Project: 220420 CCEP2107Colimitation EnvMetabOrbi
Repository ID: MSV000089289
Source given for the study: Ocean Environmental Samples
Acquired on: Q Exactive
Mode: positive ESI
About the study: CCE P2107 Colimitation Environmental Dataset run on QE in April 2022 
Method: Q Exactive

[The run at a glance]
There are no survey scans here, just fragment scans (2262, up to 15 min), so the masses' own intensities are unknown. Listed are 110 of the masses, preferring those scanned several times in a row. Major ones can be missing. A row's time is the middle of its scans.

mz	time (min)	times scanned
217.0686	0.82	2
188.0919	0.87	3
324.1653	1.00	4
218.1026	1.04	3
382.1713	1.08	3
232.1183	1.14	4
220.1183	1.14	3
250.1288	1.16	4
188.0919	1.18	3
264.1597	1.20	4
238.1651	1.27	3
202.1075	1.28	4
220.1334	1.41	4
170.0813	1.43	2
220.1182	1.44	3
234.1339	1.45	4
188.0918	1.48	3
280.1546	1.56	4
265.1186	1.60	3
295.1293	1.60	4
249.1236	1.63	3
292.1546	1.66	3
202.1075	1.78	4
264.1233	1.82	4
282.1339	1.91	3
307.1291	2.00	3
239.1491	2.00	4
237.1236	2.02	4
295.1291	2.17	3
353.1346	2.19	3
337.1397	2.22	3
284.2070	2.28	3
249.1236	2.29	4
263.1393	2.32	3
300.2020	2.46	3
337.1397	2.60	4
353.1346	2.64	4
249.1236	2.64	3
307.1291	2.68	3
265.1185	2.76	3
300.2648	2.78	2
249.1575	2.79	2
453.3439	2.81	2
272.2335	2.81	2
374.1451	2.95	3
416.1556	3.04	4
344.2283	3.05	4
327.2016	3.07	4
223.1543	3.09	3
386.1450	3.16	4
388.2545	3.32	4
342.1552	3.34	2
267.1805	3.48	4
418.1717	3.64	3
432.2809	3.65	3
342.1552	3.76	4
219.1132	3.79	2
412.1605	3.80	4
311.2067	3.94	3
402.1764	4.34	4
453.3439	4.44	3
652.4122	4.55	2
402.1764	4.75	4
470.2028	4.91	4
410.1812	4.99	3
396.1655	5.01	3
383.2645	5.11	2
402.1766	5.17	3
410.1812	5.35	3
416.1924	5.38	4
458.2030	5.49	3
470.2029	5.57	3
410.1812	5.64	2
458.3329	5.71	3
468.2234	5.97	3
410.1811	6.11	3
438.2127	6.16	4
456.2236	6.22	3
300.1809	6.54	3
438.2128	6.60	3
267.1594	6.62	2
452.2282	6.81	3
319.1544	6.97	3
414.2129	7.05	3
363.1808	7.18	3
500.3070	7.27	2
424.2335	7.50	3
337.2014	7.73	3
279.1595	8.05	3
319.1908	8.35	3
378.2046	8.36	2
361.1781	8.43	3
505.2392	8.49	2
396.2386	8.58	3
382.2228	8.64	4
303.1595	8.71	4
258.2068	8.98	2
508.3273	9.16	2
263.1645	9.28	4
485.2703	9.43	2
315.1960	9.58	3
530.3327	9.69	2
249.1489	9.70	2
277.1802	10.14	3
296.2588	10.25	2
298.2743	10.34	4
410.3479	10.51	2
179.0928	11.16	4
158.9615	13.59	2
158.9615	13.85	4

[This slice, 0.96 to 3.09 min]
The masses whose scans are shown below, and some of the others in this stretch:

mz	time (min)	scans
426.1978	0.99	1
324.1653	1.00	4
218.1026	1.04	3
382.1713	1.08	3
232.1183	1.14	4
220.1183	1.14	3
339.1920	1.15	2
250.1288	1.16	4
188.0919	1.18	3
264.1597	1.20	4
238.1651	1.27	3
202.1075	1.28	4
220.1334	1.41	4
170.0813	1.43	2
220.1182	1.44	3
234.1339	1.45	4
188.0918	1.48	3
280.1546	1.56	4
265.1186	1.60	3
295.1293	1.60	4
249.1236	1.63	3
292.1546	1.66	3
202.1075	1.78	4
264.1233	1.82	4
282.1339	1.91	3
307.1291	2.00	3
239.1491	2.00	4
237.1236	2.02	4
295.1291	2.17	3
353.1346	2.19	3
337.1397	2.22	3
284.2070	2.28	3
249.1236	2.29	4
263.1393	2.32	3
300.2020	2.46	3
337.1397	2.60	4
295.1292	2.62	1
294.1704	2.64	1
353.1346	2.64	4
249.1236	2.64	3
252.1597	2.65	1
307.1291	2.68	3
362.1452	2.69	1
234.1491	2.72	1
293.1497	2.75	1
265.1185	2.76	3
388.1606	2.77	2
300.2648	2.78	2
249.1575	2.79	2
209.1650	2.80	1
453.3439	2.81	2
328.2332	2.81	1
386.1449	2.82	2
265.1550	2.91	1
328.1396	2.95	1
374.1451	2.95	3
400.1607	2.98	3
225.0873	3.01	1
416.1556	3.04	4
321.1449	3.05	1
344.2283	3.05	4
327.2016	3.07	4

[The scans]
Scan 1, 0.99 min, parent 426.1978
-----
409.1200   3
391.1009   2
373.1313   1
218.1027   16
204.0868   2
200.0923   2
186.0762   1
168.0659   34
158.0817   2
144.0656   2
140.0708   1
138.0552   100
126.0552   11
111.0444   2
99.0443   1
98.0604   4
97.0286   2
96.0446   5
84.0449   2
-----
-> Likely formula C17H31NO11 ([M+H]+, ion C17H32NO11+). Class: Organooxygen compounds.
Peak formulas, by exact mass:
- 96.0446 C5H6NO+
- 126.0552 C6H8NO2+
- 138.0552 C7H8NO2+
- 168.0659 C8H10NO3+
- 218.1027 C9H16NO5+

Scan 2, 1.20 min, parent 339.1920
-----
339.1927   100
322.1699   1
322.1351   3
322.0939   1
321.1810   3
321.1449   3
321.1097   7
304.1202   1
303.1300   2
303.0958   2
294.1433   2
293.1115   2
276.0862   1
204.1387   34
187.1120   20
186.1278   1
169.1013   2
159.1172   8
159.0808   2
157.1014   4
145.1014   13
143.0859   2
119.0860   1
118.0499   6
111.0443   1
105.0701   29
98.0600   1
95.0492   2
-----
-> C17H27N2O5+ fits the precursor's mass; [M+H]+ of C17H26N2O5. Structure not assigned.
Peak formulas, by exact mass:
- 95.0492 C6H7O+
- 105.0701 C8H9+
- 111.0443 C6H7O2+
- 118.0499 C4H8NO3+
- 143.0859 C11H11+
- 145.1014 C11H13+
- 157.1014 C12H13+
- 159.0808 C11H11O+
- 159.1172 C12H15+
- 169.1013 C13H13+
- 187.1120 C13H15O+
- 204.1387 C13H18NO+
- 321.1810 C17H25N2O4+
- 339.1927 precursor

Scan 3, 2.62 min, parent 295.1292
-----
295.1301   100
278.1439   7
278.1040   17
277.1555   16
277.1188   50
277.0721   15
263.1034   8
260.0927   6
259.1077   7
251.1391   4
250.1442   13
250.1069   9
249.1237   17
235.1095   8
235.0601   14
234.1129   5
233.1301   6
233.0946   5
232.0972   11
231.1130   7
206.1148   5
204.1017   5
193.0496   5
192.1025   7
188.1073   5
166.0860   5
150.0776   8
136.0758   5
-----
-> Composition C14H19N2O5+; not identified further.
Peak formulas, by exact mass:
- 136.0758 C8H10NO+
- 166.0860 C9H12NO2+
- 188.1073 C12H14NO+
- 192.1025 C11H14NO2+
- 193.0496 C10H9O4+
- 204.1017 C12H14NO2+
- 231.1130 C13H15N2O2+
- 232.0972 C13H14NO3+
- 234.1129 C13H16NO3+
- 235.0601 C12H11O5+
- 249.1237 C13H17N2O3+
- 250.1069 C13H16NO4+
- 251.1391 C13H19N2O3+
- 259.1077 C14H15N2O3+
- 260.0927 C14H14NO4+
- 263.1034 C13H15N2O4+
- 277.1188 C14H17N2O4+
- 295.1301 precursor

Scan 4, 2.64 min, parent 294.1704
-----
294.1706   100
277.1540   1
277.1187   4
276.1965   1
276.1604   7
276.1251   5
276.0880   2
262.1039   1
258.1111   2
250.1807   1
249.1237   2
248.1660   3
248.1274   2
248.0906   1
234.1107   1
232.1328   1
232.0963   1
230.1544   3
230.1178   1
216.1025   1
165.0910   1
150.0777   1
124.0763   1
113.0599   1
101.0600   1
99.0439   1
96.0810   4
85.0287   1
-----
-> Composition C16H24NO4+; not identified further.
Peak formulas, by exact mass:
- 85.0287 C4H5O2+
- 96.0810 C6H10N+
- 99.0439 C5H7O2+
- 101.0600 C5H9O2+
- 113.0599 C6H9O2+
- 124.0763 C7H10NO+
- 165.0910 C10H13O2+
- 216.1025 C13H14NO2+
- 230.1178 C14H16NO2+
- 230.1544 C15H20NO+
- 232.0963 C13H14NO3+
- 232.1328 C14H18NO2+
- 250.1807 C15H24NO2+
- 276.1604 C16H22NO3+
- 294.1706 precursor

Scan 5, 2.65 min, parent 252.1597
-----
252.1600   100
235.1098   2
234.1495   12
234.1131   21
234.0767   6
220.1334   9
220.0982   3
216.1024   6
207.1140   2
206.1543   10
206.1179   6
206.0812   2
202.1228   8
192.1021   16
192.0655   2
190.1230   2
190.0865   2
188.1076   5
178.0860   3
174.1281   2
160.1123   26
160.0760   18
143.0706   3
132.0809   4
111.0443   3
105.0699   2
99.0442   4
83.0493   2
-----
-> Likely formula C14H21NO3 ([M+H]+, ion C14H22NO3+).
Peak formulas, by exact mass:
- 83.0493 C5H7O+
- 99.0442 C5H7O2+
- 105.0699 C8H9+
- 111.0443 C6H7O2+
- 132.0809 C9H10N+
- 143.0706 C7H11O3+
- 160.1123 C11H14N+
- 174.1281 C12H16N+
- 178.0860 C10H12NO2+
- 188.1076 C12H14NO+
- 190.0865 C11H12NO2+
- 190.1230 C12H16NO+
- 192.1021 C11H14NO2+
- 202.1228 C13H16NO+
- 206.1179 C12H16NO2+
- 206.1543 C13H20NO+
- 220.1334 C13H18NO2+
- 234.1495 C14H20NO2+
- 252.1600 precursor

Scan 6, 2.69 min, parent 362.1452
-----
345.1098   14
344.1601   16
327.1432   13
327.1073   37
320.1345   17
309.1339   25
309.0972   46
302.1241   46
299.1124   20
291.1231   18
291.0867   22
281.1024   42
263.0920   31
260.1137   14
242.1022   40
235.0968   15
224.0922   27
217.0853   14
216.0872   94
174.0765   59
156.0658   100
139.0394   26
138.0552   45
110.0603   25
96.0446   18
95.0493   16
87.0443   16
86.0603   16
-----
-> Composition C15H24NO9+; not identified further.
Peak formulas, by exact mass:
- 86.0603 C4H8NO+
- 87.0443 C4H7O2+
- 95.0493 C6H7O+
- 96.0446 C5H6NO+
- 110.0603 C6H8NO+
- 138.0552 C7H8NO2+
- 139.0394 C7H7O3+
- 156.0658 C7H10NO3+
- 174.0765 C7H12NO4+
- 216.0872 C9H14NO5+
- 217.0853 C13H13O3+
- 224.0922 C11H14NO4+
- 235.0968 C13H15O4+
- 242.1022 C11H16NO5+
- 260.1137 C11H18NO6+
- 263.0920 C14H15O5+
- 281.1024 C14H17O6+
- 291.0867 C15H15O6+
- 299.1124 C14H19O7+
- 302.1241 C13H20NO7+
- 309.0972 C15H17O7+
- 320.1345 C13H22NO8+
- 327.1073 C15H19O8+

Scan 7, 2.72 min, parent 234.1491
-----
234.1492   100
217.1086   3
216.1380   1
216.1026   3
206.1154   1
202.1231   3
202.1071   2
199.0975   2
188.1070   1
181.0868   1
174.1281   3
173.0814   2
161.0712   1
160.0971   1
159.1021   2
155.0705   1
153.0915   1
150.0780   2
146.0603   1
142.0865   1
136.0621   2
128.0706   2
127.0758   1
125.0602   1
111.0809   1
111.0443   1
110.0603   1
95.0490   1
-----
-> Composition C14H20NO2+; not identified further.
Peak formulas, by exact mass:
- 95.0490 C6H7O+
- 110.0603 C6H8NO+
- 111.0443 C6H7O2+
- 111.0809 C7H11O+
- 125.0602 C7H9O2+
- 127.0758 C7H11O2+
- 128.0706 C6H10NO2+
- 142.0865 C7H12NO2+
- 146.0603 C9H8NO+
- 153.0915 C9H13O2+
- 174.1281 C12H16N+
- 188.1070 C12H14NO+
- 202.1231 C13H16NO+
- 216.1380 C14H18NO+
- 234.1492 precursor

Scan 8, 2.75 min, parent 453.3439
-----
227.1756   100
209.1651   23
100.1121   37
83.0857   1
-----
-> Composition C24H45N4O4+; not identified further.
Peak formulas, by exact mass:
- 100.1121 C6H14N+
- 209.1651 C12H21N2O+
- 227.1756 C12H23N2O2+

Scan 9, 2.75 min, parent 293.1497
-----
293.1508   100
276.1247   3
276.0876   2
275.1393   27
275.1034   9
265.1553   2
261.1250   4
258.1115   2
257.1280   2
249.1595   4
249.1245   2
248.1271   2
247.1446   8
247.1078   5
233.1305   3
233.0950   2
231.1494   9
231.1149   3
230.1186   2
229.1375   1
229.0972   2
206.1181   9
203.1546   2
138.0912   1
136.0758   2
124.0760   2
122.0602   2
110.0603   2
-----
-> Composition C15H21N2O4+; not identified further.
Peak formulas, by exact mass:
- 110.0603 C6H8NO+
- 122.0602 C7H8NO+
- 124.0760 C7H10NO+
- 136.0758 C8H10NO+
- 138.0912 C8H12NO+
- 203.1546 C13H19N2+
- 206.1181 C12H16NO2+
- 229.0972 C13H13N2O2+
- 230.1186 C14H16NO2+
- 231.1494 C14H19N2O+
- 247.1078 C13H15N2O3+
- 247.1446 C14H19N2O2+
- 249.1245 C13H17N2O3+
- 249.1595 C14H21N2O2+
- 257.1280 C15H17N2O2+
- 265.1553 C14H21N2O3+
- 275.1393 C15H19N2O3+
- 293.1508 precursor

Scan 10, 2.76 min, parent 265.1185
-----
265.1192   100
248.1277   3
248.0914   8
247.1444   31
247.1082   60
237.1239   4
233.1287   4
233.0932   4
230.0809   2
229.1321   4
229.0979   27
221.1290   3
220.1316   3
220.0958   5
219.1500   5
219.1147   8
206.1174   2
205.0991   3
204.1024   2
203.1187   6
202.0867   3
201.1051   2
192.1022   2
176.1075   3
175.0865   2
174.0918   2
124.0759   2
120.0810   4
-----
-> Composition C13H17N2O4+; not identified further.
Peak formulas, by exact mass:
- 120.0810 C8H10N+
- 176.1075 C11H14NO+
- 202.0867 C12H12NO2+
- 203.1187 C12H15N2O+
- 221.1290 C12H17N2O2+
- 229.0979 C13H13N2O2+
- 233.0932 C12H13N2O3+
- 237.1239 C12H17N2O3+
- 247.1082 C13H15N2O3+
- 248.0914 C13H14NO4+
- 265.1192 precursor

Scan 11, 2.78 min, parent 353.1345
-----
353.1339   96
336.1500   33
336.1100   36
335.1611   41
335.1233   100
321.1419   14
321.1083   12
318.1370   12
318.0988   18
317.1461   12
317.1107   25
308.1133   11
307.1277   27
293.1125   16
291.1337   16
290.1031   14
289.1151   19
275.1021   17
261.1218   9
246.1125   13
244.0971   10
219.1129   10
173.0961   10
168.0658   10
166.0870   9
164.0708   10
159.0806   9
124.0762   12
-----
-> Composition C16H21N2O7+; not identified further.
Peak formulas, by exact mass:
- 124.0762 C7H10NO+
- 159.0806 C11H11O+
- 164.0708 C9H10NO2+
- 166.0870 C9H12NO2+
- 168.0658 C8H10NO3+
- 173.0961 C12H13O+
- 219.1129 C12H15N2O2+
- 244.0971 C14H14NO3+
- 246.1125 C14H16NO3+
- 275.1021 C14H15N2O4+
- 289.1151 C12H19NO7+•
- 290.1031 C15H16NO5+
- 291.1337 C15H19N2O4+
- 308.1133 C15H18NO6+
- 321.1083 C15H17N2O6+
- 335.1233 C16H19N2O6+
- 353.1339 precursor

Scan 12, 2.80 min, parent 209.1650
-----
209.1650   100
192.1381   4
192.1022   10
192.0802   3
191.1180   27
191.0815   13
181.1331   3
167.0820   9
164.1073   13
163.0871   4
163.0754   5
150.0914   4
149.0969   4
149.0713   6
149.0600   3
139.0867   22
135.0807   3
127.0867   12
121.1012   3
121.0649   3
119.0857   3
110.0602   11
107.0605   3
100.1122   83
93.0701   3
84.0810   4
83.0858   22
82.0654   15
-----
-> Composition C12H21N2O+; not identified further.
Peak formulas, by exact mass:
- 82.0654 C5H8N+
- 83.0858 C6H11+
- 84.0810 C5H10N+
- 100.1122 C6H14N+
- 110.0602 C6H8NO+
- 127.0867 C6H11N2O+
- 139.0867 C7H11N2O+
- 149.0969 C10H13O+
- 150.0914 C9H12NO+
- 164.1073 C10H14NO+
- 192.1381 C12H18NO+
- 209.1650 precursor

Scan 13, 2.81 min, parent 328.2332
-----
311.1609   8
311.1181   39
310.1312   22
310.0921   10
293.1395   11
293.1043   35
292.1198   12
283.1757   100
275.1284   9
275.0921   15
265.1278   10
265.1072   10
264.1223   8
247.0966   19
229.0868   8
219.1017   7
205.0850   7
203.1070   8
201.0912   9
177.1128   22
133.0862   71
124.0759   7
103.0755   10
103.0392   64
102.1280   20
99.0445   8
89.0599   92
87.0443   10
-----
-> Composition C14H34NO7+; not identified further. Class: Organooxygen compounds.
Peak formulas, by exact mass:
- 87.0443 C4H7O2+
- 89.0599 C4H9O2+
- 99.0445 C5H7O2+
- 103.0392 C4H7O3+
- 103.0755 C5H11O2+
- 133.0862 C6H13O3+
- 177.1128 C8H17O4+
- 283.1757 C12H27O7+

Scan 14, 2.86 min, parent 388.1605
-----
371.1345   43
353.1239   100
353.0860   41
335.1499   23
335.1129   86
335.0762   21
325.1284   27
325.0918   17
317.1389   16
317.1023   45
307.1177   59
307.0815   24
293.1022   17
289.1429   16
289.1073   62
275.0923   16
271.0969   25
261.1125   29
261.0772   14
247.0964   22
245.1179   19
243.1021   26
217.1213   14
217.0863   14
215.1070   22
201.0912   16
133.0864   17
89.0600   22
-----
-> Likely formula C17H22O9 ([M+NH4]+, ion C17H26NO9+). Class: Prenol lipids.
Peak formulas, by exact mass:
- 89.0600 C4H9O2+
- 133.0864 C6H13O3+
- 201.0912 C13H13O2+
- 215.1070 C14H15O2+
- 243.1021 C15H15O3+
- 245.1179 C15H17O3+
- 247.0964 C14H15O4+
- 261.1125 C15H17O4+
- 271.0969 C16H15O4+
- 275.0923 C15H15O5+
- 289.1073 C16H17O5+
- 293.1022 C15H17O6+
- 307.0815 C15H15O7+
- 307.1177 C16H19O6+
- 317.1023 C17H17O6+
- 325.0918 C15H17O8+
- 325.1284 C16H21O7+
- 335.1129 C17H19O7+
- 353.1239 C17H21O8+
- 371.1345 C17H23O9+

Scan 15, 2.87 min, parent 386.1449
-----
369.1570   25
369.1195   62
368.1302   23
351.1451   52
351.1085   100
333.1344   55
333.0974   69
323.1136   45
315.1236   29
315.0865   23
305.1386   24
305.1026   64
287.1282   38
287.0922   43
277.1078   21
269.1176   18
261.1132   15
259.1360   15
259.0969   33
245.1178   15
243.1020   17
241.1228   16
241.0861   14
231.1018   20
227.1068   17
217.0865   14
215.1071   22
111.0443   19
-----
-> Likely formula C17H20O9 ([M+NH4]+, ion C17H24NO9+).
Peak formulas, by exact mass:
- 111.0443 C6H7O2+
- 215.1071 C14H15O2+
- 217.0865 C13H13O3+
- 227.1068 C15H15O2+
- 231.1018 C14H15O3+
- 241.0861 C15H13O3+
- 241.1228 C16H17O2+
- 243.1020 C15H15O3+
- 245.1178 C15H17O3+
- 259.0969 C15H15O4+
- 261.1132 C15H17O4+
- 277.1078 C15H17O5+
- 287.0922 C16H15O5+
- 305.1026 C16H17O6+
- 315.0865 C17H15O6+
- 323.1136 C16H19O7+
- 333.0974 C17H17O7+
- 351.1085 C17H19O8+
- 369.1195 C17H21O9+

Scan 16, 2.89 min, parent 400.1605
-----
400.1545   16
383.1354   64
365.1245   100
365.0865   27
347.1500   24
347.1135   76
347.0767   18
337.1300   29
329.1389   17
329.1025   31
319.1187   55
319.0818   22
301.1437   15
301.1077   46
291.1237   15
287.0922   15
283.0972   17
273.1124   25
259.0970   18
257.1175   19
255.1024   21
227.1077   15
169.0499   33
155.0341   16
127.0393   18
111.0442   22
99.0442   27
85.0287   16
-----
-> Composition C18H26NO9+; not identified further.
Peak formulas, by exact mass:
- 85.0287 C4H5O2+
- 99.0442 C5H7O2+
- 111.0442 C6H7O2+
- 127.0393 C6H7O3+
- 155.0341 C7H7O4+
- 169.0499 C8H9O4+
- 227.1077 C15H15O2+
- 255.1024 C16H15O3+
- 257.1175 C16H17O3+
- 259.0970 C15H15O4+
- 273.1124 C16H17O4+
- 283.0972 C17H15O4+
- 287.0922 C16H15O5+
- 291.1237 C16H19O5+
- 301.1077 C17H17O5+
- 319.0818 C16H15O7+
- 319.1187 C17H19O6+
- 329.1025 C18H17O6+
- 347.1135 C18H19O7+
- 365.1245 C18H21O8+
- 383.1354 C18H23O9+

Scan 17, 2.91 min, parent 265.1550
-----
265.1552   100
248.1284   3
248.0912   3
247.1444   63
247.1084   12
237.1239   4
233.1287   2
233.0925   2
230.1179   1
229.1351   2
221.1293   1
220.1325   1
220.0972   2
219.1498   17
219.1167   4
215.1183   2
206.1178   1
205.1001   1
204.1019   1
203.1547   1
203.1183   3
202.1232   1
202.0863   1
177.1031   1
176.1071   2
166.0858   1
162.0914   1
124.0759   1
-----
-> Composition C14H21N2O3+; not identified further.
Peak formulas, by exact mass:
- 203.1183 C12H15N2O+
- 219.1498 C13H19N2O+
- 237.1239 C12H17N2O3+
- 247.1444 C14H19N2O2+
- 265.1552 precursor

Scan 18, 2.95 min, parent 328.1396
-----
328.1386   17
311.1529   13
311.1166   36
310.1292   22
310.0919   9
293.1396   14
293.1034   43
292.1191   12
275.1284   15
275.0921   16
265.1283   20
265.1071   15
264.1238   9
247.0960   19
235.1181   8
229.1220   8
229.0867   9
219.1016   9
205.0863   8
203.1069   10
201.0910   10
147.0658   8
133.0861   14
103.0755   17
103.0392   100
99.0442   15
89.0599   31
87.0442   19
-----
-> Composition C15H22NO7+; not identified further.
Peak formulas, by exact mass:
- 87.0442 C4H7O2+
- 89.0599 C4H9O2+
- 99.0442 C5H7O2+
- 103.0392 C4H7O3+
- 103.0755 C5H11O2+
- 133.0861 C6H13O3+
- 147.0658 C6H11O4+
- 201.0910 C13H13O2+
- 203.1069 C13H15O2+
- 205.0863 C12H13O3+
- 219.1016 C13H15O3+
- 229.0867 C14H13O3+
- 235.1181 C10H19O6+
- 247.0960 C14H15O4+
- 264.1238 C14H18NO4+
- 265.1071 C14H17O5+
- 275.0921 C15H15O5+
- 292.1191 C15H18NO5+
- 293.1034 C15H17O6+
- 310.1292 C15H20NO6+
- 328.1386 precursor

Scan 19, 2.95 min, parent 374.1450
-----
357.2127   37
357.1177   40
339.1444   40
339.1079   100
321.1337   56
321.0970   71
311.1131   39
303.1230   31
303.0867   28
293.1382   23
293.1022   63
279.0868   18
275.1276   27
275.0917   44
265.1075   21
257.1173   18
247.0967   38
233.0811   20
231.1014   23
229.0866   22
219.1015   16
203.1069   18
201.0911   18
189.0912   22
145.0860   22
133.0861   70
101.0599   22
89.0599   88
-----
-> Likely formula C16H20O9 ([M+NH4]+, ion C16H24NO9+).
Peak formulas, by exact mass:
- 89.0599 C4H9O2+
- 101.0599 C5H9O2+
- 133.0861 C6H13O3+
- 145.0860 C7H13O3+
- 189.0912 C12H13O2+
- 201.0911 C13H13O2+
- 203.1069 C13H15O2+
- 219.1015 C13H15O3+
- 229.0866 C14H13O3+
- 231.1014 C14H15O3+
- 233.0811 C13H13O4+
- 247.0967 C14H15O4+
- 265.1075 C14H17O5+
- 275.0917 C15H15O5+
- 279.0868 C14H15O6+
- 293.1022 C15H17O6+
- 303.0867 C16H15O6+
- 311.1131 C15H19O7+
- 321.0970 C16H17O7+
- 339.1079 C16H19O8+
- 357.1177 C16H21O9+

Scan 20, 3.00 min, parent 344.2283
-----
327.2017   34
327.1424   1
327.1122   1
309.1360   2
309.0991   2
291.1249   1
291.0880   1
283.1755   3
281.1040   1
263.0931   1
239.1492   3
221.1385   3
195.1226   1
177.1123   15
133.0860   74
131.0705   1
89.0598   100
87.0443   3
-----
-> Best structure, with high confidence: heptaethylene glycol, OCCOCCOCCOCCOCCOCCOCCO (C14H30O8, [M+NH4]+).
Chance of each structure for C14H30O8 [M+NH4]+:
- heptaethylene glycol, OCCOCCOCCOCCOCCOCCOCCO 0.96
- none of these 0.04
Peak formulas, by exact mass:
- 89.0598 C4H9O2+ (piece *CCOCCO)
- 133.0860 C6H13O3+ (piece *CCOCCOCCO)
- 177.1123 C8H17O4+ (piece *CCOCCOCCOCCO)
- 327.2017 C14H31O8+

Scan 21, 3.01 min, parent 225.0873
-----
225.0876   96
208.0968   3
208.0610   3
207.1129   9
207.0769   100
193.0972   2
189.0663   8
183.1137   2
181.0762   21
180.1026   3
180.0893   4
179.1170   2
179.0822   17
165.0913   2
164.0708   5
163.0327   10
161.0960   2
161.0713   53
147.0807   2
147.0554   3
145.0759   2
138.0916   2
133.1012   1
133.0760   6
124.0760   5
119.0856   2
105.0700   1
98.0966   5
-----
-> Likely formula C10H12N2O4 ([M+H]+, ion C10H13N2O4+).
Peak formulas, by exact mass:
- 124.0760 C7H10NO+
- 133.0760 C8H9N2+
- 161.0713 C9H9N2O+
- 164.0708 C9H10NO2+
- 179.0822 C9H11N2O2+
- 189.0663 C10H9N2O2+
- 207.0769 C10H11N2O3+
- 225.0876 precursor

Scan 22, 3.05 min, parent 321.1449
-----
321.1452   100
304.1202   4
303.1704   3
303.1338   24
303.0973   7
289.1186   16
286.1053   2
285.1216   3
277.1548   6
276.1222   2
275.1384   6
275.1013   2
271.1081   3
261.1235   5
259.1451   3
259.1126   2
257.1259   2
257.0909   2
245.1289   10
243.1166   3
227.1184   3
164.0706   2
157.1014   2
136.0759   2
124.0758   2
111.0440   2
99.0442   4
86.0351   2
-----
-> Composition C16H21N2O5+; not identified further.
Peak formulas, by exact mass:
- 99.0442 C5H7O2+
- 111.0440 C6H7O2+
- 124.0758 C7H10NO+
- 136.0759 C8H10NO+
- 157.1014 C12H13+
- 164.0706 C9H10NO2+
- 227.1184 C14H15N2O+
- 245.1289 C14H17N2O2+
- 259.1451 C15H19N2O2+
- 261.1235 C14H17N2O3+
- 271.1081 C15H15N2O3+
- 275.1384 C15H19N2O3+
- 277.1548 C15H21N2O3+
- 289.1186 C15H17N2O4+
- 303.1338 C16H19N2O4+
- 321.1452 precursor

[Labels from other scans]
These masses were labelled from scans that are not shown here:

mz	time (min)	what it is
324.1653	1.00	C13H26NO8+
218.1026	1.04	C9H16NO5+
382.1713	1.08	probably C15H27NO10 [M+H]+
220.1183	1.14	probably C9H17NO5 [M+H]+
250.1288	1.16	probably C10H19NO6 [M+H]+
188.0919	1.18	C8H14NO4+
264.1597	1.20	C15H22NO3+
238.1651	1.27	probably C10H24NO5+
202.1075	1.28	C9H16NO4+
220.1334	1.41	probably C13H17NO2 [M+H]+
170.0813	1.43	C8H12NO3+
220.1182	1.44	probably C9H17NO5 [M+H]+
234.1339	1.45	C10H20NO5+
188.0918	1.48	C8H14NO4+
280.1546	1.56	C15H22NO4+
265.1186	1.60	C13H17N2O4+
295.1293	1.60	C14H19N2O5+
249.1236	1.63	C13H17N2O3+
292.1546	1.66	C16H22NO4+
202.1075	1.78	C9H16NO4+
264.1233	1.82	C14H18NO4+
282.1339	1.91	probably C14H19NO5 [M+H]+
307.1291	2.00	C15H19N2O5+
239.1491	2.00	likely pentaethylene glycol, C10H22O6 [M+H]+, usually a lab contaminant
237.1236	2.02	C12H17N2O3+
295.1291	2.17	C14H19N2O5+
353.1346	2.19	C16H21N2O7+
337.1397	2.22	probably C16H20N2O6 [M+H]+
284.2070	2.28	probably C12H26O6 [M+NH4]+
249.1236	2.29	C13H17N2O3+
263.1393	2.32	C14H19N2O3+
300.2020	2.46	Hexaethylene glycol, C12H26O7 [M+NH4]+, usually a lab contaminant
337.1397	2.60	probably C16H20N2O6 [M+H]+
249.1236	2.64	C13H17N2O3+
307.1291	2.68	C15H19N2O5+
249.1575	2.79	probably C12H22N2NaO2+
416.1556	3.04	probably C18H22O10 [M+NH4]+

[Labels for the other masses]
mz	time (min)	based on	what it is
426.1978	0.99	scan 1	probably C17H31NO11 [M+H]+
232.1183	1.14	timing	probably [M+H-H2O]+ of the molecule that gives 250.1288 (C10H19NO6)
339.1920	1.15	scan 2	probably C17H26N2O5 [M+H]+
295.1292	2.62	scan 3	C14H19N2O5+
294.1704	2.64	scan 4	C16H24NO4+
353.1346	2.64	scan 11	C16H21N2O7+
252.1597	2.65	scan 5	probably C14H21NO3 [M+H]+
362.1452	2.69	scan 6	C15H24NO9+
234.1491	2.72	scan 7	C14H20NO2+
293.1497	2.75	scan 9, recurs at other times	C15H21N2O4+ (perhaps background, or a peak's tail)
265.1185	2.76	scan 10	C13H17N2O4+
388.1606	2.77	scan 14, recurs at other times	probably C17H22O9 [M+NH4]+ (perhaps background, or a peak's tail)
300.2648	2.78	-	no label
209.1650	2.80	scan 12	C12H21N2O+
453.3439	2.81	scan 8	C24H45N4O4+
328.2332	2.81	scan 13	C14H34NO7+
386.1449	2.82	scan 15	probably C17H20O9 [M+NH4]+
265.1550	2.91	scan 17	C14H21N2O3+
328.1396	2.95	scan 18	C15H22NO7+
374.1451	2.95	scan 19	probably C16H20O9 [M+NH4]+
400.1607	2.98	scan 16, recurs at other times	C18H26NO9+ (perhaps background, or a peak's tail)
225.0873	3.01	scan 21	probably C10H12N2O4 [M+H]+
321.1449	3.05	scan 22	C16H21N2O5+
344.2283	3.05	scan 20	heptaethylene glycol, C14H30O8 [M+NH4]+, usually a lab contaminant
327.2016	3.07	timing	probably [M+H]+ of the molecule that gives 344.2283 (heptaethylene glycol), usually a lab contaminant

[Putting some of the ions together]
- At 1.16 min, 2 masses probably come from one molecule, C10H19NO6: 250.1288 [M+H]+ and 232.1183 [M+H-H2O]+.
- At 3.05 min, 2 masses probably come from one molecule, heptaethylene glycol (C14H30O8), usually a lab contaminant: 344.2283 [M+NH4]+ and 327.2016 [M+H]+.